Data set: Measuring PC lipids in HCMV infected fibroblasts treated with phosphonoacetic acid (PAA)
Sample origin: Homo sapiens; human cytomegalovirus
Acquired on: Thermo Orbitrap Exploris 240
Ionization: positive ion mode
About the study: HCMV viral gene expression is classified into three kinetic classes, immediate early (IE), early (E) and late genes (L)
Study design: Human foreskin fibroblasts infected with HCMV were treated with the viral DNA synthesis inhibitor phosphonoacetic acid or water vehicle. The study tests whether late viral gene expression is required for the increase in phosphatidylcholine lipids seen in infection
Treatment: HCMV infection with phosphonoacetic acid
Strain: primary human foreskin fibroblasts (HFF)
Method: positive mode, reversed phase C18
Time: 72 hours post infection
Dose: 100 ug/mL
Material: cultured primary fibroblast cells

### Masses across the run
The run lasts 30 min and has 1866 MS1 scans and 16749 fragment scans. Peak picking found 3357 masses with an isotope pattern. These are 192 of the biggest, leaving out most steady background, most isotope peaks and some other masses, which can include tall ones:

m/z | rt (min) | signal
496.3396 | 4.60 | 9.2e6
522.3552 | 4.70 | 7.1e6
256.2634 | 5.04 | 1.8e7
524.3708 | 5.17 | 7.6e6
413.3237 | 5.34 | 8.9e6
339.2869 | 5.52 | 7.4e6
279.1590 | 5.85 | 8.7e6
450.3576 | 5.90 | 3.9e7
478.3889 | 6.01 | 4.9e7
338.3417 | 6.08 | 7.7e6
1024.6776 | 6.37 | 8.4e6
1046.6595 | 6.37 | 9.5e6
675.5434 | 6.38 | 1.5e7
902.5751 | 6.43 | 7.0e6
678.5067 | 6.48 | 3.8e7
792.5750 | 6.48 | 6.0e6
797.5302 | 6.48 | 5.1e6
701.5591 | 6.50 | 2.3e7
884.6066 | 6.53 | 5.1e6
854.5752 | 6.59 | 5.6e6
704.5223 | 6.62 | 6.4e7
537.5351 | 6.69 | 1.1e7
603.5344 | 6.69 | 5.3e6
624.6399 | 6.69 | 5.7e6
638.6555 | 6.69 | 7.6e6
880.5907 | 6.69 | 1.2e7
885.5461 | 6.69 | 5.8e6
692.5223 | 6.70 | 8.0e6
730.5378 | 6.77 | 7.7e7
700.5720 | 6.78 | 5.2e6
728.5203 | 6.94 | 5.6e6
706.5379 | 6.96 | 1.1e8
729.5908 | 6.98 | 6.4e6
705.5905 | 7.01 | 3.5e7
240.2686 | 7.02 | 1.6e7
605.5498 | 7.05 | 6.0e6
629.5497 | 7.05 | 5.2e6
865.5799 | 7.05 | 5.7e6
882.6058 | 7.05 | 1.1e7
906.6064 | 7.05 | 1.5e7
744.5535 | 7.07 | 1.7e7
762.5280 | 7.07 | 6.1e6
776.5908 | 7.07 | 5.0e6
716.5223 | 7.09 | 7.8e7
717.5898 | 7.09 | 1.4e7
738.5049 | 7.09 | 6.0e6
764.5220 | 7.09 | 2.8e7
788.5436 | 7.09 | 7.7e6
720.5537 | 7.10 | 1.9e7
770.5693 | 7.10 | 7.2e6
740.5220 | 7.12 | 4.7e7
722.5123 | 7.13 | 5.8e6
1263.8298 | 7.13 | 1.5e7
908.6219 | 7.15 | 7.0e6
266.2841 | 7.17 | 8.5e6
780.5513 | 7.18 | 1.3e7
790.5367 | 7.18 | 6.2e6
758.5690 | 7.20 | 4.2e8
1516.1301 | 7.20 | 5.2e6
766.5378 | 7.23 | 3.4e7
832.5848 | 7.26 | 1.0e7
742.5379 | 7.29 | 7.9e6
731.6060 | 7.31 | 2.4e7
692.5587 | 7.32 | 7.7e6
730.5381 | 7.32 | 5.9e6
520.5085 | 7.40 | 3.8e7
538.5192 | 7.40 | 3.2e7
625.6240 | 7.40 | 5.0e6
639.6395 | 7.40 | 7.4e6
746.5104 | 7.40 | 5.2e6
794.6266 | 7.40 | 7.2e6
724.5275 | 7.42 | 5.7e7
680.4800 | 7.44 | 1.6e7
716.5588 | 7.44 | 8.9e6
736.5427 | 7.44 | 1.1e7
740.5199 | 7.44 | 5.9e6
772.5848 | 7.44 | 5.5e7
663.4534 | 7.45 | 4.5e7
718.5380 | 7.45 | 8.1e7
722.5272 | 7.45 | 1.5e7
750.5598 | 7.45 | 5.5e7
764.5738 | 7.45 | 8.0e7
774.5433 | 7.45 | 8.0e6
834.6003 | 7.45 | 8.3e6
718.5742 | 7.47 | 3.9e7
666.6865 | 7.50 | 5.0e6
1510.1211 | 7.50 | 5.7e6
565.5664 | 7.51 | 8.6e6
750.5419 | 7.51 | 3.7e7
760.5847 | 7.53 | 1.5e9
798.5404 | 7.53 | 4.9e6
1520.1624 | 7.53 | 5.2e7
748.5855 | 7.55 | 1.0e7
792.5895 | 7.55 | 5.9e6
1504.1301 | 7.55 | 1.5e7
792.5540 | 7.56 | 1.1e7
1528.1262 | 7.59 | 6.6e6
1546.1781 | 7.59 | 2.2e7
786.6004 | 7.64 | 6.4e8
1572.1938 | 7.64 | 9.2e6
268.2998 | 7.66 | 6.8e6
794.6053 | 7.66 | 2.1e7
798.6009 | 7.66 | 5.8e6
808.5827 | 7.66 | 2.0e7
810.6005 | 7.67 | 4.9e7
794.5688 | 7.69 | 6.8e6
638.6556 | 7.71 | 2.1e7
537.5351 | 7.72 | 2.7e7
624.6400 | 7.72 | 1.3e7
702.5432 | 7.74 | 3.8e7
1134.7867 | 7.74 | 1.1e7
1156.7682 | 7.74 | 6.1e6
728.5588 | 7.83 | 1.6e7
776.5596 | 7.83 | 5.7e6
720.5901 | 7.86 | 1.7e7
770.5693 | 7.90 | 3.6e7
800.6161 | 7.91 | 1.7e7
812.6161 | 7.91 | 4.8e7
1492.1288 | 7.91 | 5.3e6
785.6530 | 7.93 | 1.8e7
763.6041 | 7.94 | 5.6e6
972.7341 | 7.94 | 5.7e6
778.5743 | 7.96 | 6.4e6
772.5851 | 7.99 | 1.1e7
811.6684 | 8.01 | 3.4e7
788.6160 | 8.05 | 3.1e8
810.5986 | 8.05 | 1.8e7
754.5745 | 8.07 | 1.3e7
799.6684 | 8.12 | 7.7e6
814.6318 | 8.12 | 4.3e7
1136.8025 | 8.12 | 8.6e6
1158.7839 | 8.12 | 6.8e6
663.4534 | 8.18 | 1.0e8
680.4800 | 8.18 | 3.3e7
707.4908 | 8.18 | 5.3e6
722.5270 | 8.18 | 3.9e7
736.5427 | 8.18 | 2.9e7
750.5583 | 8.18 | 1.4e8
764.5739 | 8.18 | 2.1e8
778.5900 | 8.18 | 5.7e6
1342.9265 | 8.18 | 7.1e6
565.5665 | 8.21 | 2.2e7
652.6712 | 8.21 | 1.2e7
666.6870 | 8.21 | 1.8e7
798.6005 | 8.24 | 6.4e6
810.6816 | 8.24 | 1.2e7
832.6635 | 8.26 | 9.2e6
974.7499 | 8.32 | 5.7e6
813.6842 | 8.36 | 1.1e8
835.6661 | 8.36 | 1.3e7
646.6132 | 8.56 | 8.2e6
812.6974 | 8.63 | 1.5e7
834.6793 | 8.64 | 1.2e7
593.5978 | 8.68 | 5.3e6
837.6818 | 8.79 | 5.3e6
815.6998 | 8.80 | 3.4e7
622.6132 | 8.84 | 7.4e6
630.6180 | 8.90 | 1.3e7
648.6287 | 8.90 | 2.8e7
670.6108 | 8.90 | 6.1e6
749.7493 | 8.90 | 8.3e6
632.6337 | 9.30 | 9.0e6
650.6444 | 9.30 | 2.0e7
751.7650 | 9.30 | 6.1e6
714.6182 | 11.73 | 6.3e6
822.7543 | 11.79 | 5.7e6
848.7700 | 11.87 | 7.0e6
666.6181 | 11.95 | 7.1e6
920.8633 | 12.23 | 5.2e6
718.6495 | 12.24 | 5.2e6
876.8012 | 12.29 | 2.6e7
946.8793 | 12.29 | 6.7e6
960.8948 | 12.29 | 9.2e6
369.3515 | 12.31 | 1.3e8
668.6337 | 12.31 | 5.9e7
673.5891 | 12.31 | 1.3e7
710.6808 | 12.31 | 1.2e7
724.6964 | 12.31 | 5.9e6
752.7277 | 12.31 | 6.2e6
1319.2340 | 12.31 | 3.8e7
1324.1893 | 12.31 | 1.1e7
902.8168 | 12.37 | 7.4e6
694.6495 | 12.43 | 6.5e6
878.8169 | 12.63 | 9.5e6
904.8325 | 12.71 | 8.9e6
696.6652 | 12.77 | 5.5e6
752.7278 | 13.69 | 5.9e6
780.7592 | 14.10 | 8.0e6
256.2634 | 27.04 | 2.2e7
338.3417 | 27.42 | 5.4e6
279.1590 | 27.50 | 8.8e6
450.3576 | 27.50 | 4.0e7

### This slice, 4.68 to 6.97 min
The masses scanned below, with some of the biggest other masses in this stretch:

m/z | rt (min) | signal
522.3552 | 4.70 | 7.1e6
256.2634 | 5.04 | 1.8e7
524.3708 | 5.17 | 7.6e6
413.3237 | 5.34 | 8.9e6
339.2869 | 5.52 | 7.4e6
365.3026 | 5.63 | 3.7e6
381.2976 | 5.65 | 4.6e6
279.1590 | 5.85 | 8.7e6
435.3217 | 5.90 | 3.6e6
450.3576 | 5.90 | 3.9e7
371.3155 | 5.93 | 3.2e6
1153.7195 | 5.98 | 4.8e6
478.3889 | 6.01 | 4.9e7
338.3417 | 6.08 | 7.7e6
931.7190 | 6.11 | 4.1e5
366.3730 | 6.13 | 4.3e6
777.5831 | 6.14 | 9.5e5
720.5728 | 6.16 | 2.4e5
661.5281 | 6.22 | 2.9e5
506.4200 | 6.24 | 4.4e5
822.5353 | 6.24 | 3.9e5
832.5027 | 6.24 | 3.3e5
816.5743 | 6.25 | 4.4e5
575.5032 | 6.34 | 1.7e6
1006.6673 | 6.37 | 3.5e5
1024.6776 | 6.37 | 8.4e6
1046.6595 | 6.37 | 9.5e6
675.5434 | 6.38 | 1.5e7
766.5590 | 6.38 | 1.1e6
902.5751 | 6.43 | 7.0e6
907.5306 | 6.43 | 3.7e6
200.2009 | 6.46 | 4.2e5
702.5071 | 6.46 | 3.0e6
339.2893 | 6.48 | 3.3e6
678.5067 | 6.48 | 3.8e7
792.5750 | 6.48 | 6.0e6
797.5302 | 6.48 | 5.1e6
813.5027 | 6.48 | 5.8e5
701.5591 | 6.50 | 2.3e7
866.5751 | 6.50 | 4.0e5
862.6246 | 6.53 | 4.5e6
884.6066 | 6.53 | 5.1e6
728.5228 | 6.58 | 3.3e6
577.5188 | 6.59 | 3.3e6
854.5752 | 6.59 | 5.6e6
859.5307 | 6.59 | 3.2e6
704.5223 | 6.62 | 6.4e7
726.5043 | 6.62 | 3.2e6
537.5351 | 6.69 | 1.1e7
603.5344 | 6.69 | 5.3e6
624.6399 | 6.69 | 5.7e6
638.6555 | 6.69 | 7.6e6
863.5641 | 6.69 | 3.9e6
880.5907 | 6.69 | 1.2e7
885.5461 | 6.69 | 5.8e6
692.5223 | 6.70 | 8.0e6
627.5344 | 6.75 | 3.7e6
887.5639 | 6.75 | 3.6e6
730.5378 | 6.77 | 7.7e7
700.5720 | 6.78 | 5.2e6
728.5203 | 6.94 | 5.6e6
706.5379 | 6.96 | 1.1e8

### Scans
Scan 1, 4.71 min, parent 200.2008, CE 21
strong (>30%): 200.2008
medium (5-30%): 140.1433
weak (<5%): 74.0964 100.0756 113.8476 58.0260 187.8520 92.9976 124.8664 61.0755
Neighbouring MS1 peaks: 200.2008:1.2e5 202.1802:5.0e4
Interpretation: Composition C12H26NO+; not identified further. (p = 1.00).
Peaks:
m/z 200.2008 C12H26NO+ precursor
m/z 140.1433 C9H18N+
m/z 74.0964 C4H12N+

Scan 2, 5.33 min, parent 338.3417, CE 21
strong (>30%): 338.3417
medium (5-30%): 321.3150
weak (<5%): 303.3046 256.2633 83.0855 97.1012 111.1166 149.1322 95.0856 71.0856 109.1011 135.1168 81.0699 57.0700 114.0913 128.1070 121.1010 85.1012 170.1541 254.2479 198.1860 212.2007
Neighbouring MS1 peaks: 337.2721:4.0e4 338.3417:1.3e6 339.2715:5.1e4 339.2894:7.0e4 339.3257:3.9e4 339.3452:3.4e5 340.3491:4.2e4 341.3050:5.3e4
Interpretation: Composition C22H44NO+; not identified further. (p = 1.00).
Peaks:
m/z 338.3417 C22H44NO+ precursor
m/z 321.3150 C22H41O+
m/z 303.3046 C22H39+
m/z 256.2633 C16H34NO+
m/z 254.2479 C16H32NO+
m/z 212.2007 C13H26NO+
m/z 198.1860 C12H24NO+
m/z 170.1541 C10H20NO+
m/z 149.1322 C11H17+
m/z 135.1168 C10H15+
m/z 128.1070 C7H14NO+
m/z 121.1010 C9H13+
m/z 114.0913 C6H12NO+
m/z 111.1166 C8H15+
m/z 109.1011 C8H13+
m/z 97.1012 C7H13+
m/z 95.0856 C7H11+
m/z 85.1012 C6H13+
m/z 83.0855 C6H11+
m/z 81.0699 C6H9+
m/z 71.0856 C5H11+
m/z 57.0700 C4H9+

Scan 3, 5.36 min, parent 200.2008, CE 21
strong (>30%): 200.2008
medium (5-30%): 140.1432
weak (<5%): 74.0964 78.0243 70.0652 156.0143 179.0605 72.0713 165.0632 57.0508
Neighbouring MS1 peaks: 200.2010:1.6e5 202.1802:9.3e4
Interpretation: Composition C12H26NO+; not identified further. (p = 1.00).
Peaks:
m/z 200.2008 C12H26NO+ precursor
m/z 140.1432 C9H18N+

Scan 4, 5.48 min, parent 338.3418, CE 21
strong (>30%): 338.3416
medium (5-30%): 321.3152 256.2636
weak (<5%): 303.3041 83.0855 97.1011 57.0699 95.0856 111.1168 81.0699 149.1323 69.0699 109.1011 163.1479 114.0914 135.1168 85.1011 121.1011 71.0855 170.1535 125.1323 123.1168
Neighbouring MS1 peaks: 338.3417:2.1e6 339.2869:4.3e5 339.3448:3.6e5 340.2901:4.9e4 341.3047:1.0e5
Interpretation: Composition C22H44NO+; not identified further. (p = 1.00).
Peaks:
m/z 338.3416 C22H44NO+ precursor
m/z 321.3152 C22H41O+
m/z 303.3041 C22H39+
m/z 256.2636 C16H34NO+
m/z 170.1535 C10H20NO+
m/z 163.1479 C12H19+
m/z 149.1323 C11H17+
m/z 135.1168 C10H15+
m/z 125.1323 C9H17+
m/z 123.1168 C9H15+
m/z 121.1011 C9H13+
m/z 114.0914 C6H12NO+
m/z 111.1168 C8H15+
m/z 109.1011 C8H13+
m/z 97.1011 C7H13+
m/z 95.0856 C7H11+
m/z 85.1011 C6H13+
m/z 83.0855 C6H11+
m/z 81.0699 C6H9+
m/z 71.0855 C5H11+
m/z 69.0699 C5H9+
m/z 57.0699 C4H9+

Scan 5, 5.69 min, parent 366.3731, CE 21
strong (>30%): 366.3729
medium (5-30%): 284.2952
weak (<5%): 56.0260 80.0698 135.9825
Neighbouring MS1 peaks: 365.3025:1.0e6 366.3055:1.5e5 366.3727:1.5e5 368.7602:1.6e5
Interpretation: Composition C24H48NO+; not identified further. (p = 0.92).
Peaks:
m/z 366.3729 C24H48NO+ precursor
m/z 284.2952 C18H38NO+

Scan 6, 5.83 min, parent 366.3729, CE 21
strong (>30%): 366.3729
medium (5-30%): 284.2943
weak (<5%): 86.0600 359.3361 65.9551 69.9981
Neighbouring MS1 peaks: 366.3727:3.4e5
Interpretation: Composition C24H48NO+; not identified further. (p = 0.90).
Peaks:
m/z 366.3729 C24H48NO+ precursor
m/z 284.2943 C18H38NO+
m/z 86.0600 C4H8NO+
Chance of each structure for C24H47NO [M+H]+:
0.13 N-cyclohexyloctadecanamide, CCCCCCCCCCCCCCCCCC(=O)NC1CCCCC1
0.87 other

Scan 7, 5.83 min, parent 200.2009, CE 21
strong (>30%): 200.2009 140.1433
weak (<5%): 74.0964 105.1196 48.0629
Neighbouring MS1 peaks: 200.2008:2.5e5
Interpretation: Ion C12H26NO+, likely [M+H]+ of C12H25NO; structure open. (p = 0.96).
Peaks:
m/z 200.2009 C12H26NO+ precursor
m/z 140.1433 C9H18N+

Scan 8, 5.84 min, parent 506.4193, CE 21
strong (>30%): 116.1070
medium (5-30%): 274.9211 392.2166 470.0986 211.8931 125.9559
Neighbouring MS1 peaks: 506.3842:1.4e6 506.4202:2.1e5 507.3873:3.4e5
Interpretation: Best ion formula, uncertain: C31H56NO4+. A better scan would help confirm this. Much of the strong signal is not assigned to this ion. The spectrum may be mixed.

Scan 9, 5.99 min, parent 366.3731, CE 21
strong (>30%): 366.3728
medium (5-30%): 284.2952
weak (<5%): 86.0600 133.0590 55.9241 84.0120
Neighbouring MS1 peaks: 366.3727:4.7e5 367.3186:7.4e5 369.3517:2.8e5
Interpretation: Composition C24H48NO+; not identified further. (p = 0.91).
Peaks:
m/z 366.3728 C24H48NO+ precursor
m/z 284.2952 C18H38NO+
m/z 86.0600 C4H8NO+
Chance of each structure for C24H47NO [M+H]+:
0.12 N-cyclohexyloctadecanamide, CCCCCCCCCCCCCCCCCC(=O)NC1CCCCC1
0.88 other

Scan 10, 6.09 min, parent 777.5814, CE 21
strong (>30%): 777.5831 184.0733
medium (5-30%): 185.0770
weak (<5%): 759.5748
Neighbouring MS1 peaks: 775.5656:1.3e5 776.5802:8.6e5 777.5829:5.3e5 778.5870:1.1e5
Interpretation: Tentatively the lipid PC O-34:2;O2 (C42H82NO9P, [M+H]+). The selected precursor is its M+1 isotope peak. (p = 0.59)

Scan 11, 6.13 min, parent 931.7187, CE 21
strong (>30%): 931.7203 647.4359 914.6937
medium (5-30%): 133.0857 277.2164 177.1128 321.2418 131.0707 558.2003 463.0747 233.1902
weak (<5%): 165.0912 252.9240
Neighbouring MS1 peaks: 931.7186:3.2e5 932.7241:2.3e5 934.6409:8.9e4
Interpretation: Neutral losses: NH3 to 914.6937.

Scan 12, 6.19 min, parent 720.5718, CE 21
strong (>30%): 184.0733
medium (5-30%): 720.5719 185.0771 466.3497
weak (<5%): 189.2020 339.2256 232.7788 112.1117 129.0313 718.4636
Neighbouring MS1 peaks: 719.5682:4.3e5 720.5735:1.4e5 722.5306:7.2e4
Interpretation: Probably SM 34:1;O3, C39H79N2O7P, as [M+H]+. The selected precursor is its M+1 isotope peak. (p = 0.82)

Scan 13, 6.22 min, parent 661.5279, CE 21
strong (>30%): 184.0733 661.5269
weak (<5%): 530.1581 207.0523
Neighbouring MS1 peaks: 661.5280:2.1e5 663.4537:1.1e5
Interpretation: Ion C36H74N2O6P+, likely [M+H]+ of C36H73N2O6P; structure open. (p = 0.91). Class: Sphingolipids.
Peaks:
m/z 661.5269 C36H74N2O6P+ precursor
m/z 184.0733 C5H15NO4P+

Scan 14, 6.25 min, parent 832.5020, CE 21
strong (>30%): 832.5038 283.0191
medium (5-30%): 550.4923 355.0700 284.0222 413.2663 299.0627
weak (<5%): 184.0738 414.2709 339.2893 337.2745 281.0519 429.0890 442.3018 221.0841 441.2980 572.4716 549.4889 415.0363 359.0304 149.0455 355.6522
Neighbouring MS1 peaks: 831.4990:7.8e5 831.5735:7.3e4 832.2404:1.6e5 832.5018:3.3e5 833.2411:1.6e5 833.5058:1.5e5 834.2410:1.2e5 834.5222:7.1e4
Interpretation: [M+Na]+ of PI 32:1, C41H77O13P. The selected precursor is its M+1 isotope peak. (p = 0.92)

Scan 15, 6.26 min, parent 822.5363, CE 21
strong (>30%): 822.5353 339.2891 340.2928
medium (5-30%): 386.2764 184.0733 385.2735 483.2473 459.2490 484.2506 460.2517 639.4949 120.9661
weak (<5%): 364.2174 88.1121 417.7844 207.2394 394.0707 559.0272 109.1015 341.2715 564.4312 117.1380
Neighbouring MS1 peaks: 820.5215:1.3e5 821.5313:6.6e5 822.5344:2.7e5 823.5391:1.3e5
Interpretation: Unknown.

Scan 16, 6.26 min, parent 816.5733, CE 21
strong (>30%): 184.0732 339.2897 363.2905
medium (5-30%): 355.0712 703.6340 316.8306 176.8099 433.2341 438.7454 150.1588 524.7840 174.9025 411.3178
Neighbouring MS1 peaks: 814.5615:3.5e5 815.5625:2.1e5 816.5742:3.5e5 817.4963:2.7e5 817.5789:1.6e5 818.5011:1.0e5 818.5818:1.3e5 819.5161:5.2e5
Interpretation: [M+H]+ of PS 38:2, C44H82NO10P. A better scan would help confirm this. (p = 0.92).
Peaks:
m/z 433.2341 C21H38O7P+
m/z 339.2897 C21H39O3+
m/z 184.0732 C5H15NO4P+

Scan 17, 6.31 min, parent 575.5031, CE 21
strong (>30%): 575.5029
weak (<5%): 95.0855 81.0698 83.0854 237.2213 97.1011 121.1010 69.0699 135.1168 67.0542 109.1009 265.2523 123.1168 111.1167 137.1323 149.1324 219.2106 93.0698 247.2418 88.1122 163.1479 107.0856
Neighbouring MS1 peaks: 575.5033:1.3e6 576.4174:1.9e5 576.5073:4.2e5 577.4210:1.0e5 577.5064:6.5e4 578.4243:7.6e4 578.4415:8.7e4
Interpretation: Ion C37H67O4+, likely [M+H-H2O]+ of C37H68O5; structure open. (p = 0.74).
Peaks:
m/z 575.5029 C37H67O4+ precursor
m/z 265.2523 C18H33O+
m/z 247.2418 C18H31+
m/z 237.2213 C16H29O+
m/z 219.2106 C16H27+
m/z 163.1479 C12H19+
m/z 149.1324 C11H17+
m/z 137.1323 C10H17+
m/z 135.1168 C10H15+
m/z 123.1168 C9H15+
m/z 121.1010 C9H13+
m/z 111.1167 C8H15+
m/z 109.1009 C8H13+
m/z 107.0856 C8H11+
m/z 97.1011 C7H13+
m/z 95.0855 C7H11+
m/z 93.0698 C7H9+
m/z 83.0854 C6H11+
m/z 81.0698 C6H9+
m/z 69.0699 C5H9+
m/z 67.0542 C5H7+

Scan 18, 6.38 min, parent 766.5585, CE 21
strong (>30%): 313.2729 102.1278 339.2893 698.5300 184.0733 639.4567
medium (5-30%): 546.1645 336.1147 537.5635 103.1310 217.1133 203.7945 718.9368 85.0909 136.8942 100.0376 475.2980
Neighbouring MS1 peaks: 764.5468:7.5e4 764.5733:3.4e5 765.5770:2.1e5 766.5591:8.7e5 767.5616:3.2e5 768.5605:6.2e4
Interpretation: Best ion formula, uncertain: C40H81NO10P+. (p = 0.50).
Peaks:
m/z 339.2893 C21H39O3+
m/z 313.2729 C19H37O3+
m/z 184.0733 C5H15NO4P+

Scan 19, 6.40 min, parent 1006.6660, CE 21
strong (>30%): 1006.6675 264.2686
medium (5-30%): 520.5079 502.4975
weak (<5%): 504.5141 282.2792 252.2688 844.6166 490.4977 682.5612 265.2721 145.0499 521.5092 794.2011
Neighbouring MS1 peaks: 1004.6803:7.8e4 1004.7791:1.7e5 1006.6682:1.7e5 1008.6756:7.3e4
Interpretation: Ion C52H96NO17+, likely [M+H-H2O]+ of C52H97NO18; structure open. (p = 0.96).
Peaks:
m/z 1006.6675 C52H96NO17+ precursor
m/z 844.6166 C46H86NO12+
m/z 682.5612 C40H76NO7+
m/z 504.5141 C34H66NO+
m/z 502.4975 C34H64NO+
m/z 490.4977 C33H64NO+
m/z 282.2792 C18H36NO+
m/z 264.2686 C18H34N+
m/z 252.2688 C17H34N+
Chance of each structure for C52H97NO18 [M+H-H2O]+:
0.24 CCCCCCCCCCCCCC=CC(O)C(COC1OC(CO)C(OC2OC(CO)C(OC3OC(CO)C(O)C(O)C3O)C(O)C2O)C(O)C1O)NC(=O)CCCCCCCCCCCCCCC
0.06 iGb3Cer d18:1/16:0, CCCCCCCCCCCCCC=CC(O)C(COC1OC(CO)C(OC2OC(CO)C(O)C(OC3OC(CO)C(O)C(O)C3O)C2O)C(O)C1O)NC(=O)CCCCCCCCCCCCCCC
0.04 CCCCCCCCCCCCCC=CC(O)C(COC1OC(COC2OC(COC3OC(CO)C(O)C(O)C3O)C(O)C(O)C2O)C(O)C(O)C1O)NC(=O)CCCCCCCCCCCCCCC
0.66 other

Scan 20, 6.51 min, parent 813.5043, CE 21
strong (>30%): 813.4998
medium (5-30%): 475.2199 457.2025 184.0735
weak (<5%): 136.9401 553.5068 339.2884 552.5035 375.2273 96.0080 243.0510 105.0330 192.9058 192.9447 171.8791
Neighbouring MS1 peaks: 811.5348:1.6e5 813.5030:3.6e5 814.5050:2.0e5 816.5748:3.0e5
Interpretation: No annotation.

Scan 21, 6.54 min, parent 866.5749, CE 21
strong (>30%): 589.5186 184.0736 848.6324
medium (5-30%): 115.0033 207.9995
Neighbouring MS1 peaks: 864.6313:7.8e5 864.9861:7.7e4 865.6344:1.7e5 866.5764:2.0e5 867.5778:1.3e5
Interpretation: Best ion formula, uncertain: C44H85NO13P+. (p = 0.67).
Peaks:
m/z 589.5186 C38H69O4+
m/z 207.9995 C5H7NO6P+
m/z 184.0736 C5H15NO4P+
m/z 115.0033 C4H3O4+

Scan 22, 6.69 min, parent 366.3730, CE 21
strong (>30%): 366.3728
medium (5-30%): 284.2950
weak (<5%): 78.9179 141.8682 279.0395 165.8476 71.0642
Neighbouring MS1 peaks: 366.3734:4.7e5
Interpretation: Best ion formula, uncertain: C24H48NO+. (p = 0.74).
Peaks:
m/z 366.3728 C24H48NO+ precursor
m/z 284.2950 C18H38NO+
Chance of each structure for C24H47NO [M+H]+:
0.13 N-cyclohexyloctadecanamide, CCCCCCCCCCCCCCCCCC(=O)NC1CCCCC1
0.87 other

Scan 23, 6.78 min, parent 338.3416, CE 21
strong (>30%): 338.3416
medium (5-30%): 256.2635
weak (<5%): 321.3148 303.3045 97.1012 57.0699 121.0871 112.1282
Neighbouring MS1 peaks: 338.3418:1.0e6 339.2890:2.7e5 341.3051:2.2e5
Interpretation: Ion C22H44NO+, likely [M+H]+ of C22H43NO; structure open. (p = 0.73).
Peaks:
m/z 338.3416 C22H44NO+ precursor
m/z 321.3148 C22H41O+
m/z 303.3045 C22H39+
m/z 256.2635 C16H34NO+
m/z 97.1012 C7H13+
m/z 57.0699 C4H9+
Chance of each structure for C22H43NO [M+H]+:
0.11 N-cyclohexylhexadecanamide, CCCCCCCCCCCCCCCC(=O)NC1CCCCC1
0.89 other

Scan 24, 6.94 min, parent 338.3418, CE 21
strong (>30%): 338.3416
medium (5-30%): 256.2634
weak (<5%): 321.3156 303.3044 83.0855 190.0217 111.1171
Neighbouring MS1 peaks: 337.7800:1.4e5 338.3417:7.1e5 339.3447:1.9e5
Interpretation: Ion C22H44NO+, likely [M+H]+ of C22H43NO; structure open. (p = 0.75).
Peaks:
m/z 338.3416 C22H44NO+ precursor
m/z 321.3156 C22H41O+
m/z 303.3044 C22H39+
m/z 256.2634 C16H34NO+
m/z 111.1171 C8H15+
m/z 83.0855 C6H11+
Chance of each structure for C22H43NO [M+H]+:
0.11 N-cyclohexylhexadecanamide, CCCCCCCCCCCCCCCC(=O)NC1CCCCC1
0.89 other

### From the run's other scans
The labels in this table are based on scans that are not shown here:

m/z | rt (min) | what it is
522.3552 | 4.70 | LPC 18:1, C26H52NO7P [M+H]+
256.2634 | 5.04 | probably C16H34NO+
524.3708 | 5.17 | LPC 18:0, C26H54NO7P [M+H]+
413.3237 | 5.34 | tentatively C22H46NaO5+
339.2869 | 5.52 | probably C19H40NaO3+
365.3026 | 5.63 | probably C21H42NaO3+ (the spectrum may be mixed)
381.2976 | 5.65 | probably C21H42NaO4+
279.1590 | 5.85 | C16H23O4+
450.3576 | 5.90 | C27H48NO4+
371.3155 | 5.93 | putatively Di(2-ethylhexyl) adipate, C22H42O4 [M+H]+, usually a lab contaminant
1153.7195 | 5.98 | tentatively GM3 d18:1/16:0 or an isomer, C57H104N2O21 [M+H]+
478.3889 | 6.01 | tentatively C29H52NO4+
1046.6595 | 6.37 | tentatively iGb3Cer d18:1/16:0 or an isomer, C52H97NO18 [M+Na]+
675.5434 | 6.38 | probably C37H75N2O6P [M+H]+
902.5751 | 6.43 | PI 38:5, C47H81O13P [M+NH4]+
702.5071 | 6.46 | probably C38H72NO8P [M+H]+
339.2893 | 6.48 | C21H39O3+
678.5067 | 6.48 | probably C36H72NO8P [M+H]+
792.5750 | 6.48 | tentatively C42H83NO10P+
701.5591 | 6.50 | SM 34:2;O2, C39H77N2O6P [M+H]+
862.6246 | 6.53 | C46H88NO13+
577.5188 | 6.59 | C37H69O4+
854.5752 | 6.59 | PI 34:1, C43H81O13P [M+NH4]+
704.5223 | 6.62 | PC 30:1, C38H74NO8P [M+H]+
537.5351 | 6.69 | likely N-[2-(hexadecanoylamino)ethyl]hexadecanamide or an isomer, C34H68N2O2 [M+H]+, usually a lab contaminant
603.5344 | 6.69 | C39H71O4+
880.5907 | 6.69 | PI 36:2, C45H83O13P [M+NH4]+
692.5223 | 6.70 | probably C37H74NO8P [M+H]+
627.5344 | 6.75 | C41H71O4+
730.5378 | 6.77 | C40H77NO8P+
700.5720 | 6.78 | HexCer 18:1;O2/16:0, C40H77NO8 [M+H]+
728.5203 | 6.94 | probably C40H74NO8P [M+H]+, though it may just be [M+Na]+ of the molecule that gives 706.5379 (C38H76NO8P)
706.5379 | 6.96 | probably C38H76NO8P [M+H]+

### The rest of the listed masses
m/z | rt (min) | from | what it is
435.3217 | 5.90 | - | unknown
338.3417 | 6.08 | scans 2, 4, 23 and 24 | probably C22H43NO [M+H]+
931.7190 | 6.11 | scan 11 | unknown
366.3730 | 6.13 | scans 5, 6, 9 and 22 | C24H48NO+
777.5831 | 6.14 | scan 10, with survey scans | probably an isotope peak of 776.5798
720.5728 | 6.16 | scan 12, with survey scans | probably an isotope peak of 719.5692
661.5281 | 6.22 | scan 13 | probably C36H73N2O6P [M+H]+
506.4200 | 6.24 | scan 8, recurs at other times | tentatively C31H56NO4+ (the spectrum may be mixed) (perhaps background, or a peak's tail)
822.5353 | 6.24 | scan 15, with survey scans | probably an isotope peak of 821.5313
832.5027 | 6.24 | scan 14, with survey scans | probably an isotope peak of 831.4995
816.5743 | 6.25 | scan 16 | likely PS 38:2, C44H82NO10P [M+H]+
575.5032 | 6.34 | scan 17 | probably C37H68O5 [M+H-H2O]+
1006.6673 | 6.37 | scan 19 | probably C52H97NO18 [M+H-H2O]+
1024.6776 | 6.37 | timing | probably [M+H]+ of the molecule that gives 1046.6595 (tentatively iGb3Cer d18:1/16:0 or an isomer)
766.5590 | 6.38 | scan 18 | tentatively C40H81NO10P+
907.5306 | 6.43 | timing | probably [M+Na]+ of the molecule that gives 902.5751 (PI 38:5)
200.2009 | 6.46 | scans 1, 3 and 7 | probably C12H25NO [M+H]+
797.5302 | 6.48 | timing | probably [M+Na]+ of the molecule that gives 792.5750 (tentatively C42H79O10P)
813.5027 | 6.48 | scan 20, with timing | probably [M+K]+ of the molecule that gives 792.5750 (tentatively C42H79O10P)
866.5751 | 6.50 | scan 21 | tentatively C44H85NO13P+
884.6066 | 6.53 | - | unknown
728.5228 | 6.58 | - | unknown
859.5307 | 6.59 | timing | probably [M+Na]+ of the molecule that gives 854.5752 (PI 34:1)
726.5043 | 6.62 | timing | probably [M+Na]+ of the molecule that gives 704.5223 (PC 30:1)
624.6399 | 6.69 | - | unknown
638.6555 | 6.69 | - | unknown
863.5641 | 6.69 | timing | probably [M+H]+ of the molecule that gives 880.5907 (PI 36:2)
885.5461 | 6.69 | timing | probably [M+Na]+ of the molecule that gives 880.5907 (PI 36:2)
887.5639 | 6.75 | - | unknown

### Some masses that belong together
- At 6.37 min, 2 masses probably come from one molecule, tentatively iGb3Cer d18:1/16:0 or an isomer (C52H97NO18): 1046.6595 [M+Na]+ and 1024.6776 [M+H]+.
- At 6.43 min, 2 masses probably come from one molecule, PI 38:5 (C47H81O13P): 902.5751 [M+NH4]+ and 907.5306 [M+Na]+.
- At 6.48 min, 3 masses probably come from one molecule, C42H79O10P: 792.5750 [M+NH4]+, 797.5302 [M+Na]+ and 813.5027 [M+K]+.
- At 6.59 min, 2 masses probably come from one molecule, PI 34:1 (C43H81O13P): 854.5752 [M+NH4]+ and 859.5307 [M+Na]+.
- At 6.62 min, 2 masses probably come from one molecule, PC 30:1 (C38H74NO8P): 704.5223 [M+H]+ and 726.5043 [M+Na]+.
- At 6.69 min, 3 masses probably come from one molecule, PI 36:2 (C45H83O13P): 880.5907 [M+NH4]+, 863.5641 [M+H]+ and 885.5461 [M+Na]+.